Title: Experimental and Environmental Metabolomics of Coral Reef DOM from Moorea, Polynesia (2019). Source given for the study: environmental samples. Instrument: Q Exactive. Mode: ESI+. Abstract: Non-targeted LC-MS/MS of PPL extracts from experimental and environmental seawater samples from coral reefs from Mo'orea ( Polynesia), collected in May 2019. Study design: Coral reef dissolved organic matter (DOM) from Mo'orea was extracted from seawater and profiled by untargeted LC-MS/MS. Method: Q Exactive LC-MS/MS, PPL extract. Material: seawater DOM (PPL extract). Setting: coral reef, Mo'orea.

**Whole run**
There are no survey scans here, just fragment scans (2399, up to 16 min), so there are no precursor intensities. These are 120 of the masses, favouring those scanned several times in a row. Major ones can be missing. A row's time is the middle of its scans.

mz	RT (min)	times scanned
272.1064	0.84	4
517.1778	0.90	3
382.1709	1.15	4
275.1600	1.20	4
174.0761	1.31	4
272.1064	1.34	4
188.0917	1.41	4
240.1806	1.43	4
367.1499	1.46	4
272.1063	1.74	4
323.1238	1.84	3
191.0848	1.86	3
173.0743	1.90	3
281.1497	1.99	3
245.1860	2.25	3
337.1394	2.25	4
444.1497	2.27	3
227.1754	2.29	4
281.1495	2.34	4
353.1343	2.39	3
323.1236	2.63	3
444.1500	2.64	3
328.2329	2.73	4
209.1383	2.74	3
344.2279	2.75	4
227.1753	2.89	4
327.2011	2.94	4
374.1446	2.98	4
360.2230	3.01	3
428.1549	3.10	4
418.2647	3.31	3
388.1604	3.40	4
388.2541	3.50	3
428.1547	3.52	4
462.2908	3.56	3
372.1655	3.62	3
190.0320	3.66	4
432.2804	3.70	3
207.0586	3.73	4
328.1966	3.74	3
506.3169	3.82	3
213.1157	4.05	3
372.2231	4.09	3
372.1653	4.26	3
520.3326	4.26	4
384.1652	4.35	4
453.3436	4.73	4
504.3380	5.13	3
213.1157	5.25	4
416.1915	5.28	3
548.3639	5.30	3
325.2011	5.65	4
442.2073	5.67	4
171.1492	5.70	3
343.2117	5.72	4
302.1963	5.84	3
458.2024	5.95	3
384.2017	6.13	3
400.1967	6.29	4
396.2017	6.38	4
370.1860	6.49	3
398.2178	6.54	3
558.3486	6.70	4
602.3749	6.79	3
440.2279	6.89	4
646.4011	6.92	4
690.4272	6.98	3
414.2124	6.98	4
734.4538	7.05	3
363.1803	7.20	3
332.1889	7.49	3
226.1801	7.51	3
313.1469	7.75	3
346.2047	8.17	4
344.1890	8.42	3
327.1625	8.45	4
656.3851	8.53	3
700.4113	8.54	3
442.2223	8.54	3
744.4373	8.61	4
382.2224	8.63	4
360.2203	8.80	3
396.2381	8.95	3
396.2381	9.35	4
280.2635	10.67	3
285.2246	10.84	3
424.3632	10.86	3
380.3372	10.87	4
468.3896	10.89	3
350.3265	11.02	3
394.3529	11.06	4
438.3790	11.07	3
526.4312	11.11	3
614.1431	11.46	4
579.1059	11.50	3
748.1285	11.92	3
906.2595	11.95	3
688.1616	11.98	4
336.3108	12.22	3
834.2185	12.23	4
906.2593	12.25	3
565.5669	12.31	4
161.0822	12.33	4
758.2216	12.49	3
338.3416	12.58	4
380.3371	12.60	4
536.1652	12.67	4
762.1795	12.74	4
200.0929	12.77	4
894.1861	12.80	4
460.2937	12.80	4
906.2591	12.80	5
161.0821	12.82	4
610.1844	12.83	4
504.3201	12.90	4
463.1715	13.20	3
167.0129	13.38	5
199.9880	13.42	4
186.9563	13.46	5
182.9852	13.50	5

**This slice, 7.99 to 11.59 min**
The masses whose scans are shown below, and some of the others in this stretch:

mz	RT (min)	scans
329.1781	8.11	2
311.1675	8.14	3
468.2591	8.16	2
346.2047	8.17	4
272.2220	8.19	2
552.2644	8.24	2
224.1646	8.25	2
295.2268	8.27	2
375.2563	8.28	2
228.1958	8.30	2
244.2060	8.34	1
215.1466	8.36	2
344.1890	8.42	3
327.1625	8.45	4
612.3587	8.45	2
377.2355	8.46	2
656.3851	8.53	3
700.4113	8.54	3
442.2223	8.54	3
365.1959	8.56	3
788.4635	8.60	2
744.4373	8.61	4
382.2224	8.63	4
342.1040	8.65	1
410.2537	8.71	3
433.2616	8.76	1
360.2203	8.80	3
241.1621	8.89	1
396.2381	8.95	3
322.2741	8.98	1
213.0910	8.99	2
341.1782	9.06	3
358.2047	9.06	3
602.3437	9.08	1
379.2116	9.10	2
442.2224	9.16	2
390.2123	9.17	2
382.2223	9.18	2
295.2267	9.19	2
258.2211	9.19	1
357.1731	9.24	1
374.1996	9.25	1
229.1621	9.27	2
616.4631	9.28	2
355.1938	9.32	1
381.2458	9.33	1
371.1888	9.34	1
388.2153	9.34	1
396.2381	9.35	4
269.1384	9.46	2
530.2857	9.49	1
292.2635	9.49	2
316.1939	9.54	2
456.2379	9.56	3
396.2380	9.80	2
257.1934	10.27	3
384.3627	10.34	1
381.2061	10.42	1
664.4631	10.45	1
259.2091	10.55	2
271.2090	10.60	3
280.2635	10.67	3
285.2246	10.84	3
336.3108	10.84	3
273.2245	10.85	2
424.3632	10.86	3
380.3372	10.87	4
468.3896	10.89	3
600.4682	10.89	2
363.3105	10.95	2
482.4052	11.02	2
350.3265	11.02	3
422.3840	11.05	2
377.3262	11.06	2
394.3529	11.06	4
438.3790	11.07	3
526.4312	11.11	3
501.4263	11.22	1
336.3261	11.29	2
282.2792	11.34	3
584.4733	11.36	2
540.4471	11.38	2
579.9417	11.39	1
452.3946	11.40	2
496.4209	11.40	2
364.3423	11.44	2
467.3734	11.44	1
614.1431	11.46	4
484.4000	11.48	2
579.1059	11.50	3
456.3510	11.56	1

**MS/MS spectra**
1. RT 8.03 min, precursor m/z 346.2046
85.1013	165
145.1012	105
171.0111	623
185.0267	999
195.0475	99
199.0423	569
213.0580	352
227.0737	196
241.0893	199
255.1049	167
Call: Best ion formula, uncertain: C17H32NO4S+. (p = 0.75).
Assigned peaks: 185.0267 = C8H9O3S+; 171.0111 = C7H7O3S+; 145.1012 = C11H13+; 85.1013 = C6H13+

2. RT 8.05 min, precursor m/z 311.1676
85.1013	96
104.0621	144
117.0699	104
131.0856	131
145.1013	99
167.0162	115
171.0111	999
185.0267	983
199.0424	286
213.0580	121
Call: Formula candidates: C17H27O3S+ 0.88. Under C17H27O3S+: assigned product ions: 213.0580 C10H13O3S+, 199.0424 C9H11O3S+, 185.0267 C8H9O3S+, 171.0111 C7H7O3S+, 167.0162 C8H7O2S+, 145.1013 C11H13+, 131.0856 C10H11+, 117.0699 C9H9+, 85.1013 C6H13+. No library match.

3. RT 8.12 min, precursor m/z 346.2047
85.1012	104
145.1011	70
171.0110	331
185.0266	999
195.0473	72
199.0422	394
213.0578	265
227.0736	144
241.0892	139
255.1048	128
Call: Best ion formula, uncertain: C17H32NO4S+. (p = 0.75).
Assigned peaks: 185.0266 = C8H9O3S+; 171.0110 = C7H7O3S+; 145.1011 = C11H13+; 85.1012 = C6H13+

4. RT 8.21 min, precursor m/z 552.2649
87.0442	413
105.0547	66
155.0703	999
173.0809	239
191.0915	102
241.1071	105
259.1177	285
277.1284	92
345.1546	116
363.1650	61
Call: Likely CC(O)CC(=O)OC(C)CC(=O)OC(C)CC(=O)OC(C)CC(=O)OC(C)CC(=O)OC(C)CC(=O)O (C24H38O13, [M+NH4]+). (p = 0.76).
Candidates for C24H38O13 [M+NH4]+, with the chance of each: CC(O)CC(=O)OC(C)CC(=O)OC(C)CC(=O)OC(C)CC(=O)OC(C)CC(=O)OC(C)CC(=O)O (76%); other (24%)
Assigned peaks: 363.1650 = C16H27O9+; 345.1546 = C16H25O8+; 277.1284 = C12H21O7+; 259.1177 = C12H19O6+; 241.1071 = C12H17O5+; 191.0915 = C8H15O5+; 173.0809 = C8H13O4+; 155.0703 = C8H11O3+; 105.0547 = C4H9O3+; 87.0442 = C4H7O2+

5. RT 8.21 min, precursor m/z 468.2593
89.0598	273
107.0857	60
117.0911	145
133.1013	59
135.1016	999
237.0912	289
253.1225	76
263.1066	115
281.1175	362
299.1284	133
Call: Likely formula C24H34O8 ([M+NH4]+, ion C24H38NO8+). This scan alone may not settle the call. (p = 0.91).
Assigned peaks: 253.1225 = C17H17O2+; 237.0912 = C16H13O2+; 135.1016 = C6H15O3+; 133.1013 = C10H13+; 117.0911 = C6H13O2+; 107.0857 = C8H11+; 89.0598 = C4H9O2+

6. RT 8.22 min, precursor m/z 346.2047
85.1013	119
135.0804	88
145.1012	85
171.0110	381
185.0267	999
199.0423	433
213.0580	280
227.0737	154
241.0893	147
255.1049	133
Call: Best ion formula, uncertain: C17H32NO4S+. (p = 0.75).
Assigned peaks: 185.0267 = C8H9O3S+; 171.0110 = C7H7O3S+; 145.1012 = C11H13+; 135.0804 = C9H11O+; 85.1013 = C6H13+

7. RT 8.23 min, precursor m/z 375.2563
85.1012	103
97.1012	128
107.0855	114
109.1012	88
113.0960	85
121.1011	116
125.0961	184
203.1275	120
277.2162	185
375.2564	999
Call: Formula candidates: C20H39O4S+ 0.58. The first would be C20H38O4S as [M+H]+. Under C20H39O4S+: fragments: 277.2162 C18H29O2+, 203.1275 C10H19O4+, 125.0961 C8H13O+, 121.1011 C9H13+, 113.0960 C7H13O+, 109.1012 C8H13+, 107.0855 C8H11+, 97.1012 C7H13+, 85.1012 C6H13+. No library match.

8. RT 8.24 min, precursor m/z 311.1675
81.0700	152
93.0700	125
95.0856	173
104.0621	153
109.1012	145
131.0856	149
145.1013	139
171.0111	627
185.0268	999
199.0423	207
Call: Formula candidates: C17H27O3S+ 0.85. Under C17H27O3S+: fragment formulas: 199.0423 C9H11O3S+, 185.0268 C8H9O3S+, 171.0111 C7H7O3S+, 145.1013 C11H13+, 131.0856 C10H11+, 109.1012 C8H13+, 95.0856 C7H11+, 93.0700 C7H9+, 81.0700 C6H9+. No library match.

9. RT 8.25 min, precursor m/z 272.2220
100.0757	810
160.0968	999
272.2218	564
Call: Likely formula C15H29NO3 ([M+H]+, ion C15H30NO3+). (p = 0.89).
Candidates for C15H29NO3 [M+H]+, with the chance of each: octyl 5-acetamidopentanoate, CCCCCCCCOC(=O)CCCCNC(C)=O (20%); octan-2-yl 5-acetamidopentanoate, CCCCCCC(C)OC(=O)CCCCNC(C)=O (8%); [(2S)-octan-2-yl] (2S)-4-acetamido-2-methylbutanoate, CCCCCCC(C)OC(=O)C(C)CCNC(C)=O (3%); other (69%)
Assigned peaks: 272.2218 = C15H30NO3+ (precursor); 160.0968 = C7H14NO3+; 100.0757 = C5H10NO+

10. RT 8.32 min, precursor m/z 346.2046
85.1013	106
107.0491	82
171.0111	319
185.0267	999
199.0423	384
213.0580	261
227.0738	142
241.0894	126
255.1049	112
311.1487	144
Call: Best ion formula, uncertain: C17H32NO4S+. (p = 0.75).
Assigned peaks: 185.0267 = C8H9O3S+; 171.0111 = C7H7O3S+; 107.0491 = C7H7O+; 85.1013 = C6H13+

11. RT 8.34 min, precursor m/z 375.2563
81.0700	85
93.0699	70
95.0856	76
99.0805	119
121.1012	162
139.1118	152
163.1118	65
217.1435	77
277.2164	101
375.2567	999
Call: Formula candidates: C20H39O4S+ 0.56. The first would be C20H38O4S as [M+H]+. Under C20H39O4S+: fragment formulas: 277.2164 C18H29O2+, 217.1435 C11H21O4+, 163.1118 C11H15O+, 139.1118 C9H15O+, 121.1012 C9H13+, 99.0805 C6H11O+, 95.0856 C7H11+, 93.0699 C7H9+, 81.0700 C6H9+. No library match.

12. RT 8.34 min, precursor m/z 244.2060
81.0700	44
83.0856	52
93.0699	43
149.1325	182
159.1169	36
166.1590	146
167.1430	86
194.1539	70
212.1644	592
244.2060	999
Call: Mass differences fit C6H6 to 166.1590. Low-mass fragments fit 166.1590 C11H20N+, 159.1169 C12H15+, 149.1325 C11H17+, 93.0699 C7H9+, 83.0856 C6H11+, 81.0700 C6H9+. No formula scored well. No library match.

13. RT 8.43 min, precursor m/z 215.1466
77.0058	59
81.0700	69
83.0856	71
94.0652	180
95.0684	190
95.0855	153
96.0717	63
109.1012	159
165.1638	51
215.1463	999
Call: Best ion formula, uncertain: C12H23OS+. (p = 0.64).
Assigned peaks: 215.1463 = C12H23OS+ (precursor); 165.1638 = C12H21+ loss of H2OS; 109.1012 = C8H13+; 95.0855 = C7H11+; 83.0856 = C6H11+; 81.0700 = C6H9+; 77.0058 = C2H5OS+

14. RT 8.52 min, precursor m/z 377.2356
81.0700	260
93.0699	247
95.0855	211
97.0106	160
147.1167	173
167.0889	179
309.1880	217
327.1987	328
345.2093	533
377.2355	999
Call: Mass differences fit CH4O to 345.2093. Formula candidates: C19H37O5S+ 0.68. The first would be C19H36O5S as [M+H]+. Under C19H37O5S+: peaks explained: 345.2093 C18H33O4S+, 327.1987 C18H31O3S+, 309.1880 C18H29O2S+, 167.0889 C10H15S+, 147.1167 C11H15+, 97.0106 C5H5S+, 95.0855 C7H11+, 93.0699 C7H9+, 81.0700 C6H9+. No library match.

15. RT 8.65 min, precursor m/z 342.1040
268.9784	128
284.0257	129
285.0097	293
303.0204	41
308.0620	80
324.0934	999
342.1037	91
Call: Mass differences fit H2O to 324.0934. Formula candidates: C21H13FN3O+ 0.59. The first would be C21H12FN3O as [M+H]+. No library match.

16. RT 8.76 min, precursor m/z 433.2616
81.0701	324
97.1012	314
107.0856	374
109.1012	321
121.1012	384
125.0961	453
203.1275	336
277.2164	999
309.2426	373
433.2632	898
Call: Formula candidates: C22H41O6S+ 0.84; C25H38ClN2O2+ 0.10. The first would be C22H40O6S as [M+H]+. Under C22H41O6S+: assigned ions: 309.2426 C19H33O3+, 277.2164 C18H29O2+, 203.1275 C10H19O4+, 125.0961 C8H13O+, 121.1012 C9H13+, 109.1012 C8H13+, 107.0856 C8H11+, 97.1012 C7H13+, 81.0701 C6H9+. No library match.

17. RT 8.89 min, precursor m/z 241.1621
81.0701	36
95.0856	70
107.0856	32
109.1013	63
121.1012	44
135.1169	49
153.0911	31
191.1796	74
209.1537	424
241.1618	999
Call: Low-mass fragments fit 135.1169 C10H15+, 121.1012 C9H13+, 109.1013 C8H13+, 107.0856 C8H11+, 95.0856 C7H11+, 81.0701 C6H9+. No formula scored well. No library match.

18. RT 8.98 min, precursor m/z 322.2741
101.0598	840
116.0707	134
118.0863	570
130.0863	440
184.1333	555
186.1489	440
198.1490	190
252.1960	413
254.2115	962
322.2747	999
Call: Likely formula C20H35NO2 ([M+H]+, ion C20H36NO2+). (p = 0.89).
Assigned peaks: 322.2747 = C20H36NO2+ (precursor); 254.2115 = C15H28NO2+ loss of C5H8; 252.1960 = C15H26NO2+ loss of C5H10; 198.1490 = C11H20NO2+; 186.1489 = C10H20NO2+; 184.1333 = C10H18NO2+; 130.0863 = C6H12NO2+; 118.0863 = C5H12NO2+; 116.0707 = C5H10NO2+; 101.0598 = C5H9O2+

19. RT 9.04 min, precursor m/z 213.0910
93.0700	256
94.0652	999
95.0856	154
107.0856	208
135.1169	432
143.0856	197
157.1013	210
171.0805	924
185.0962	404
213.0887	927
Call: Mass differences fit CO to 185.0962, C2H2O to 171.0805. Low-mass fragments fit 157.1013 C12H13+, 143.0856 C11H11+, 135.1169 C10H15+, 107.0856 C8H11+, 94.0652 C6H8N+, 93.0700 C7H9+. No formula scored well. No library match.

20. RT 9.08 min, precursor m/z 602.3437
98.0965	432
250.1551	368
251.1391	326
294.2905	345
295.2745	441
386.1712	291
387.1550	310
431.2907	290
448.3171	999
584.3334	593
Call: Likely formula C32H47N3O8 ([M+H]+, ion C32H48N3O8+). (p = 0.84).
Assigned peaks: 584.3334 = C32H46N3O7+ loss of H2O; 448.3171 = C25H42N3O4+; 431.2907 = C25H39N2O4+; 387.1550 = C20H23N2O6+; 386.1712 = C20H24N3O5+; 295.2745 = C18H35N2O+; 294.2905 = C18H36N3+; 251.1391 = C13H19N2O3+; 250.1551 = C13H20N3O2+; 98.0965 = C6H12N+

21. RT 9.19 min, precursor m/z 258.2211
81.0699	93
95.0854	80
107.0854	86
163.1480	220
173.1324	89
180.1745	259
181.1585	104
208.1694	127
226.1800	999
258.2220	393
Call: Mass differences fit C6H6 to 180.1745. Low-mass fragments fit 173.1324 C13H17+, 163.1480 C12H19+, 107.0854 C8H11+, 95.0854 C7H11+, 81.0699 C6H9+. No formula scored well. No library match.

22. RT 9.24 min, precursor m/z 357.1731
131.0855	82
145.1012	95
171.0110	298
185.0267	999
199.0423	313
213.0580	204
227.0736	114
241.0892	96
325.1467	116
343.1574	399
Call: Likely formula C18H28O5S ([M+H]+, ion C18H29O5S+). (p = 0.99).
Assigned peaks: 343.1574 = C17H27O5S+ loss of CH2; 325.1467 = C17H25O4S+ loss of CH4O; 241.0892 = C12H17O3S+; 227.0736 = C11H15O3S+; 213.0580 = C10H13O3S+; 199.0423 = C9H11O3S+; 185.0267 = C8H9O3S+; 171.0110 = C7H7O3S+; 145.1012 = C11H13+; 131.0855 = C10H11+

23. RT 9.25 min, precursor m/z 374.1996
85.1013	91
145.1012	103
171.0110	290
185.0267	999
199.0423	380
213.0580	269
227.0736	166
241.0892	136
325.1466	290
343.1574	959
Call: Elutes with scan 22, and the two masses fit one molecule, C18H28O5S, as [M+H]+ there and [M+NH4]+ here. That would make the ion C18H32NO5S+.
Assigned peaks: 343.1574 = C17H27O5S+ loss of CH5N; 325.1466 = C17H25O4S+; 241.0892 = C12H17O3S+; 227.0736 = C11H15O3S+; 213.0580 = C10H13O3S+; 199.0423 = C9H11O3S+; 185.0267 = C8H9O3S+; 171.0110 = C7H7O3S+; 145.1012 = C11H13+; 85.1013 = C6H13+

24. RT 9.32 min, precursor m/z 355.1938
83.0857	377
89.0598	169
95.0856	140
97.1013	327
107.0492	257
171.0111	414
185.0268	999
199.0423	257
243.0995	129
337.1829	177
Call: Best ion formula, uncertain: C19H31O4S+. (p = 0.79).
Assigned peaks: 337.1829 = C19H29O3S+ loss of H2O; 199.0423 = C9H11O3S+; 185.0268 = C8H9O3S+; 171.0111 = C7H7O3S+; 107.0492 = C7H7O+; 97.1013 = C7H13+; 95.0856 = C7H11+; 83.0857 = C6H11+

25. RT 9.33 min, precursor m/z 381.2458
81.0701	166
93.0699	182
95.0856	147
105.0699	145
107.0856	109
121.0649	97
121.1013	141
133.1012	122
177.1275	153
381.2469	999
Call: Formula candidates: C22H37O3S+ 0.58. Under C22H37O3S+: fragment formulas: 177.1275 C12H17O+, 133.1012 C10H13+, 121.1013 C9H13+, 121.0649 C8H9O+, 107.0856 C8H11+, 105.0699 C8H9+, 95.0856 C7H11+, 93.0699 C7H9+, 81.0701 C6H9+. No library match.

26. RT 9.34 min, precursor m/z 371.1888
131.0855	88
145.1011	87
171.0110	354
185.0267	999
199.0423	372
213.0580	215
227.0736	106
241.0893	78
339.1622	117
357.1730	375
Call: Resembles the [M+H]+ spectrum of 10phiC10SPC (O=C(O)CCCCCCCCCc1ccc(S(=O)(=O)O)cc1, m/z 329.1417); the precursor differs by +C3H6. So [M+H]+ of C19H30O5S. The formula is firmer than the structure.
Assigned peaks: 241.0893 = C12H17O3S+; 227.0736 = C11H15O3S+; 213.0580 = C10H13O3S+; 199.0423 = C9H11O3S+; 185.0267 = C8H9O3S+; 171.0110 = C7H7O3S+; 145.1011 = C11H13+; 131.0855 = C10H11+

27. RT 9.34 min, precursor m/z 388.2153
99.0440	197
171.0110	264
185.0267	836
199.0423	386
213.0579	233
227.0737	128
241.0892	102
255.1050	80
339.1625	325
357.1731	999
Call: Elutes with scan 26, and the two masses fit one molecule, C19H30O5S, as [M+H]+ there and [M+NH4]+ here. The ion is then C19H34NO5S+.
Assigned peaks: 357.1731 = C18H29O5S+ loss of CH5N; 339.1625 = C18H27O4S+; 255.1050 = C13H19O3S+; 241.0892 = C12H17O3S+; 227.0737 = C11H15O3S+; 213.0579 = C10H13O3S+; 199.0423 = C9H11O3S+; 185.0267 = C8H9O3S+; 171.0110 = C7H7O3S+; 99.0440 = C5H7O2+

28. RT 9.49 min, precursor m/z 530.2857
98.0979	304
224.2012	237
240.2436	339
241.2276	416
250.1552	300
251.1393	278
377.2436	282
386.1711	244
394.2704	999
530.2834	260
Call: Best ion formula, uncertain: C28H40N3O7+. (p = 0.56).
Assigned peaks: 530.2834 = C28H40N3O7+ (precursor); 394.2704 = C21H36N3O4+; 386.1711 = C20H24N3O5+; 377.2436 = C21H33N2O4+; 251.1393 = C13H19N2O3+; 250.1552 = C13H20N3O2+; 241.2276 = C14H29N2O+; 240.2436 = C14H30N3+; 224.2012 = C14H26NO+

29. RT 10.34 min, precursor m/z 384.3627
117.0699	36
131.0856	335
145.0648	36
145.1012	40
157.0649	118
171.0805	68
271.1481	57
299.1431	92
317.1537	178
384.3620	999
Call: Low-mass fragments fit 145.1012 C11H13+, 131.0856 C10H11+, 117.0699 C9H9+. No formula scored well. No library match.

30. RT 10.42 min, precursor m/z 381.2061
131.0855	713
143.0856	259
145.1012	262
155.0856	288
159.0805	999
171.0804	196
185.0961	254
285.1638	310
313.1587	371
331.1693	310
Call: Ion formula C24H29O4+; adduct and structure open. (p = 1.00).
Assigned peaks: 331.1693 = C23H23O2+; 313.1587 = C23H21O+; 285.1638 = C22H21+; 185.0961 = C13H13O+; 171.0804 = C12H11O+; 159.0805 = C11H11O+; 155.0856 = C12H11+; 145.1012 = C11H13+; 143.0856 = C11H11+; 131.0855 = C10H11+

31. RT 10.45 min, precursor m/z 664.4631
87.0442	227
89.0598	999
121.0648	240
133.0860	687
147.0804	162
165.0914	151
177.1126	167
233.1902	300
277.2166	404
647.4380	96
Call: Likely formula C34H62O11 ([M+NH4]+, ion C34H66NO11+). (p = 0.96).
Candidates for C34H62O11 [M+NH4]+, with the chance of each: Oxtoxynol-10, CC(C)(C)CC(C)(C)c1ccc(OCCOCCOCCOCCOCCOCCOCCOCCOCCOCCO)cc1 (48%); CCCCCCCCc1ccc(OCCOCCOCCOCCOCCOCCOCCOCCOCCOCCO)cc1 (10%); other (42%)
Assigned peaks: 647.4380 = C34H63O11+ loss of NH3; 277.2166 = C18H29O2+; 233.1902 = C16H25O+; 177.1126 = C8H17O4+; 165.0914 = C10H13O2+; 147.0804 = C10H11O+; 133.0860 = C6H13O3+; 121.0648 = C8H9O+; 89.0598 = C4H9O2+; 87.0442 = C4H7O2+

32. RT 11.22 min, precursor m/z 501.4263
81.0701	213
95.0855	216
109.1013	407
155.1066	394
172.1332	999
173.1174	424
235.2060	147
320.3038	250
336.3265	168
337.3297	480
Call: Best ion formula, uncertain: C28H57N2O5+. Another ion of the same compound would help confirm this. (p = 0.72).
Assigned peaks: 336.3265 = C22H42NO+; 235.2060 = C16H27O+; 173.1174 = C9H17O3+; 172.1332 = C9H18NO2+; 155.1066 = C9H15O2+; 109.1013 = C8H13+; 95.0855 = C7H11+; 81.0701 = C6H9+

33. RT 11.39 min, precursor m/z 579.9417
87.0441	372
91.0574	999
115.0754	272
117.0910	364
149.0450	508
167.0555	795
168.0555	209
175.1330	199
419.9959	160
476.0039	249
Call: Low-mass fragments fit 168.0555 C10H6N3+, 149.0450 C5H9O5+, 117.0910 C6H13O2+, 115.0754 C6H11O2+, 87.0441 C4H7O2+. No formula scored well. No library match.

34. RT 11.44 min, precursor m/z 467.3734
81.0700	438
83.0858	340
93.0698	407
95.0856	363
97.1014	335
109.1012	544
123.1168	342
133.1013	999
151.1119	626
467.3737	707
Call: Likely formula C28H50O5 ([M+H]+, ion C28H51O5+). (p = 0.75).
Assigned peaks: 467.3737 = C28H51O5+ (precursor); 151.1119 = C10H15O+; 133.1013 = C10H13+; 123.1168 = C9H15+; 109.1012 = C8H13+; 97.1014 = C7H13+; 95.0856 = C7H11+; 93.0698 = C7H9+; 83.0858 = C6H11+; 81.0700 = C6H9+

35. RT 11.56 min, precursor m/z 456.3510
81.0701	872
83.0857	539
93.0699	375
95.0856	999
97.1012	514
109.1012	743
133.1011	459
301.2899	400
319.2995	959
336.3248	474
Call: Best ion formula, uncertain: C26H50NO3S+. (p = 0.52).
Assigned peaks: 319.2995 = C22H39O+; 301.2899 = C22H37+; 133.1011 = C10H13+; 109.1012 = C8H13+; 97.1012 = C7H13+; 95.0856 = C7H11+; 93.0699 = C7H9+; 83.0857 = C6H11+; 81.0701 = C6H9+

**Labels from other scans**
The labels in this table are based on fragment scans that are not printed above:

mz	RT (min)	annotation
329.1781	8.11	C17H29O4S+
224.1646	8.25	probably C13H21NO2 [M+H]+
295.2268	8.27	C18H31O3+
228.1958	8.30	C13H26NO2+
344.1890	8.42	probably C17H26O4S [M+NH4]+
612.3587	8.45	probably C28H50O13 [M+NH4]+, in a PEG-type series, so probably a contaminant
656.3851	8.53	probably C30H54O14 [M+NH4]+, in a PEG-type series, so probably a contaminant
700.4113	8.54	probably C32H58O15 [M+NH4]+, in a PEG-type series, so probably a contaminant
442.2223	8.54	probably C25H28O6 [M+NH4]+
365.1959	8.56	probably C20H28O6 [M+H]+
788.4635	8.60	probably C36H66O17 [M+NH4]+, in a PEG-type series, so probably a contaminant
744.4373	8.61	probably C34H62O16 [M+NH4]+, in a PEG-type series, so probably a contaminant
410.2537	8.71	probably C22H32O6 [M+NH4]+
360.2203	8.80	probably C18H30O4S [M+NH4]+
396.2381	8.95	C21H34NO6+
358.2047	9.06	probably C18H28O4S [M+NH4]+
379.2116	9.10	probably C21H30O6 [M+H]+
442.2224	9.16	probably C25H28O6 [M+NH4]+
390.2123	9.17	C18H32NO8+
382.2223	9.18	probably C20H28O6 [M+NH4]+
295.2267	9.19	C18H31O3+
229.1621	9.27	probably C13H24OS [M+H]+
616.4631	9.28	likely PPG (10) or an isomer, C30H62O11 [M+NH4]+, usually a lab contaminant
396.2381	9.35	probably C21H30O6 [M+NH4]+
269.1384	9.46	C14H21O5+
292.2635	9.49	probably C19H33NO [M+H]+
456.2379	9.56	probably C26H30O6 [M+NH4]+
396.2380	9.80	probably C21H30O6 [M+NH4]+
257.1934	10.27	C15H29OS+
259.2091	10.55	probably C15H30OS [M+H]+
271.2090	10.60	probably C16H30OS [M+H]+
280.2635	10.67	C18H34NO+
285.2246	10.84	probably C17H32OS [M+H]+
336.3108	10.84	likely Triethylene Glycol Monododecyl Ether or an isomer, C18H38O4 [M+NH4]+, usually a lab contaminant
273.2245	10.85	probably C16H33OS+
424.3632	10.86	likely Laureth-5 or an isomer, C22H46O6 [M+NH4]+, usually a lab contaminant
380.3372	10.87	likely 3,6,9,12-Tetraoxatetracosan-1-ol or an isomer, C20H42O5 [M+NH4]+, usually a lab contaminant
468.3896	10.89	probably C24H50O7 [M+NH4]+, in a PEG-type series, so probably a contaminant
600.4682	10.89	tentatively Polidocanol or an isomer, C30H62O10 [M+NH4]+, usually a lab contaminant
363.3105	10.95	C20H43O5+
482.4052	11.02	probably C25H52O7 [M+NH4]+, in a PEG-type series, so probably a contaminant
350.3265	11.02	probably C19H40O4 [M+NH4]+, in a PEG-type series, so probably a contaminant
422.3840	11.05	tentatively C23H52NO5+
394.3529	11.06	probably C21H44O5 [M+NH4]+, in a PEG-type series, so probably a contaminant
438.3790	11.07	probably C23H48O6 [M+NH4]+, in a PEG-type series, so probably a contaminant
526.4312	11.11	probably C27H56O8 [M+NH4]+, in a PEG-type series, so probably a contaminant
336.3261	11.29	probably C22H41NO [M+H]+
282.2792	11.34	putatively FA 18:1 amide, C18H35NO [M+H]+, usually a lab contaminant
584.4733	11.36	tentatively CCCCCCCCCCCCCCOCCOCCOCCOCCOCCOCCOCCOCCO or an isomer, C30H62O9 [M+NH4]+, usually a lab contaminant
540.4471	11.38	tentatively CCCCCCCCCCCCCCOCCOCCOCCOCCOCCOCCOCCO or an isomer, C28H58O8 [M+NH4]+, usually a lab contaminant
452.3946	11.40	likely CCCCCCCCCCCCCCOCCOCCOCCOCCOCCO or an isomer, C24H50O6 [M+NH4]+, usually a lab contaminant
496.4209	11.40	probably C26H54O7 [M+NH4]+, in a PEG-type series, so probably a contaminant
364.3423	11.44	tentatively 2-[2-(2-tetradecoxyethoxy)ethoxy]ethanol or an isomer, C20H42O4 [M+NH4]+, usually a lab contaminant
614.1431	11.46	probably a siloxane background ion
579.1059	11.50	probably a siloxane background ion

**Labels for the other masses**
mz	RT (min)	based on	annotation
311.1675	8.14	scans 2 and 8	unknown
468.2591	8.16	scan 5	probably C24H34O8 [M+NH4]+
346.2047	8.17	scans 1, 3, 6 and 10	tentatively C17H32NO4S+
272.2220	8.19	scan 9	probably C15H29NO3 [M+H]+
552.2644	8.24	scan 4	likely CC(O)CC(=O)OC(C)CC(=O)OC(C)CC(=O)OC(C)CC(=O)OC(C)CC(=O)OC(C)CC(=O)O, C24H38O13 [M+NH4]+, usually a lab contaminant
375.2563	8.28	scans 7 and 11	unknown
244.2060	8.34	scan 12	unknown
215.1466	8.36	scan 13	tentatively C12H23OS+
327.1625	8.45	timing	probably [M+H]+ of the molecule that gives 344.1890 (C17H26O4S)
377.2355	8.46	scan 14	unknown
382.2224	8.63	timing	probably [M+NH4]+ of the molecule that gives 365.1959 (C20H28O6)
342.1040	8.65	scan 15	unknown
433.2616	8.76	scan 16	unknown
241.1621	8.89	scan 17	unknown
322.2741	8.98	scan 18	probably C20H35NO2 [M+H]+
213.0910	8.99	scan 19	unknown
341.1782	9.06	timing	probably [M+H]+ of the molecule that gives 358.2047 (C18H28O4S)
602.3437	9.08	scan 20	probably C32H47N3O8 [M+H]+
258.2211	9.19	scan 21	unknown
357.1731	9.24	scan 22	probably C18H28O5S [M+H]+
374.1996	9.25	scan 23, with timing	probably [M+NH4]+ of the molecule that gives 357.1731 (C18H28O5S)
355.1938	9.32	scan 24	tentatively C19H31O4S+
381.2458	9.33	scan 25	unknown
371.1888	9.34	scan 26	probably C19H30O5S [M+H]+
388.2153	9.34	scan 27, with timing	probably [M+NH4]+ of the molecule that gives 371.1888 (C19H30O5S)
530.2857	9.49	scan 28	tentatively C28H40N3O7+
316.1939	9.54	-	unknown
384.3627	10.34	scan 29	unknown
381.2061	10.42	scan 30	C24H29O4+
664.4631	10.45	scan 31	probably C34H62O11 [M+NH4]+, in a PEG-type series, so probably a contaminant
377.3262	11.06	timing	probably [M+H]+ of the molecule that gives 394.3529 (C21H44O5), in a PEG-type series, so probably a contaminant
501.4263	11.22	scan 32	tentatively C28H57N2O5+
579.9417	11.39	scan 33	unknown
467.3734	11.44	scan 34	probably C28H50O5 [M+H]+
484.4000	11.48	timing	probably [M+NH4]+ of the molecule that gives 467.3734 (C28H50O5)
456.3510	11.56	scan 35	tentatively C26H50NO3S+

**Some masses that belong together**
- At 8.42 min, 2 masses probably come from one molecule, C17H26O4S: 344.1890 [M+NH4]+ and 327.1625 [M+H]+.
- At 8.56 min, 2 masses probably come from one molecule, C20H28O6: 365.1959 [M+H]+ and 382.2224 [M+NH4]+.
- At 9.06 min, 2 masses probably come from one molecule, C18H28O4S: 358.2047 [M+NH4]+ and 341.1782 [M+H]+.
- At 9.24 min, 2 masses probably come from one molecule, C18H28O5S: 357.1731 [M+H]+ and 374.1996 [M+NH4]+.
- At 9.34 min, 2 masses probably come from one molecule, C19H30O5S: 371.1888 [M+H]+ and 388.2153 [M+NH4]+.
- At 11.06 min, 2 masses probably come from one molecule, C21H44O5, in a PEG-type series, so probably a contaminant: 394.3529 [M+NH4]+ and 377.3262 [M+H]+.
- At 11.44 min, 2 masses probably come from one molecule, C28H50O5: 467.3734 [M+H]+ and 484.4000 [M+NH4]+.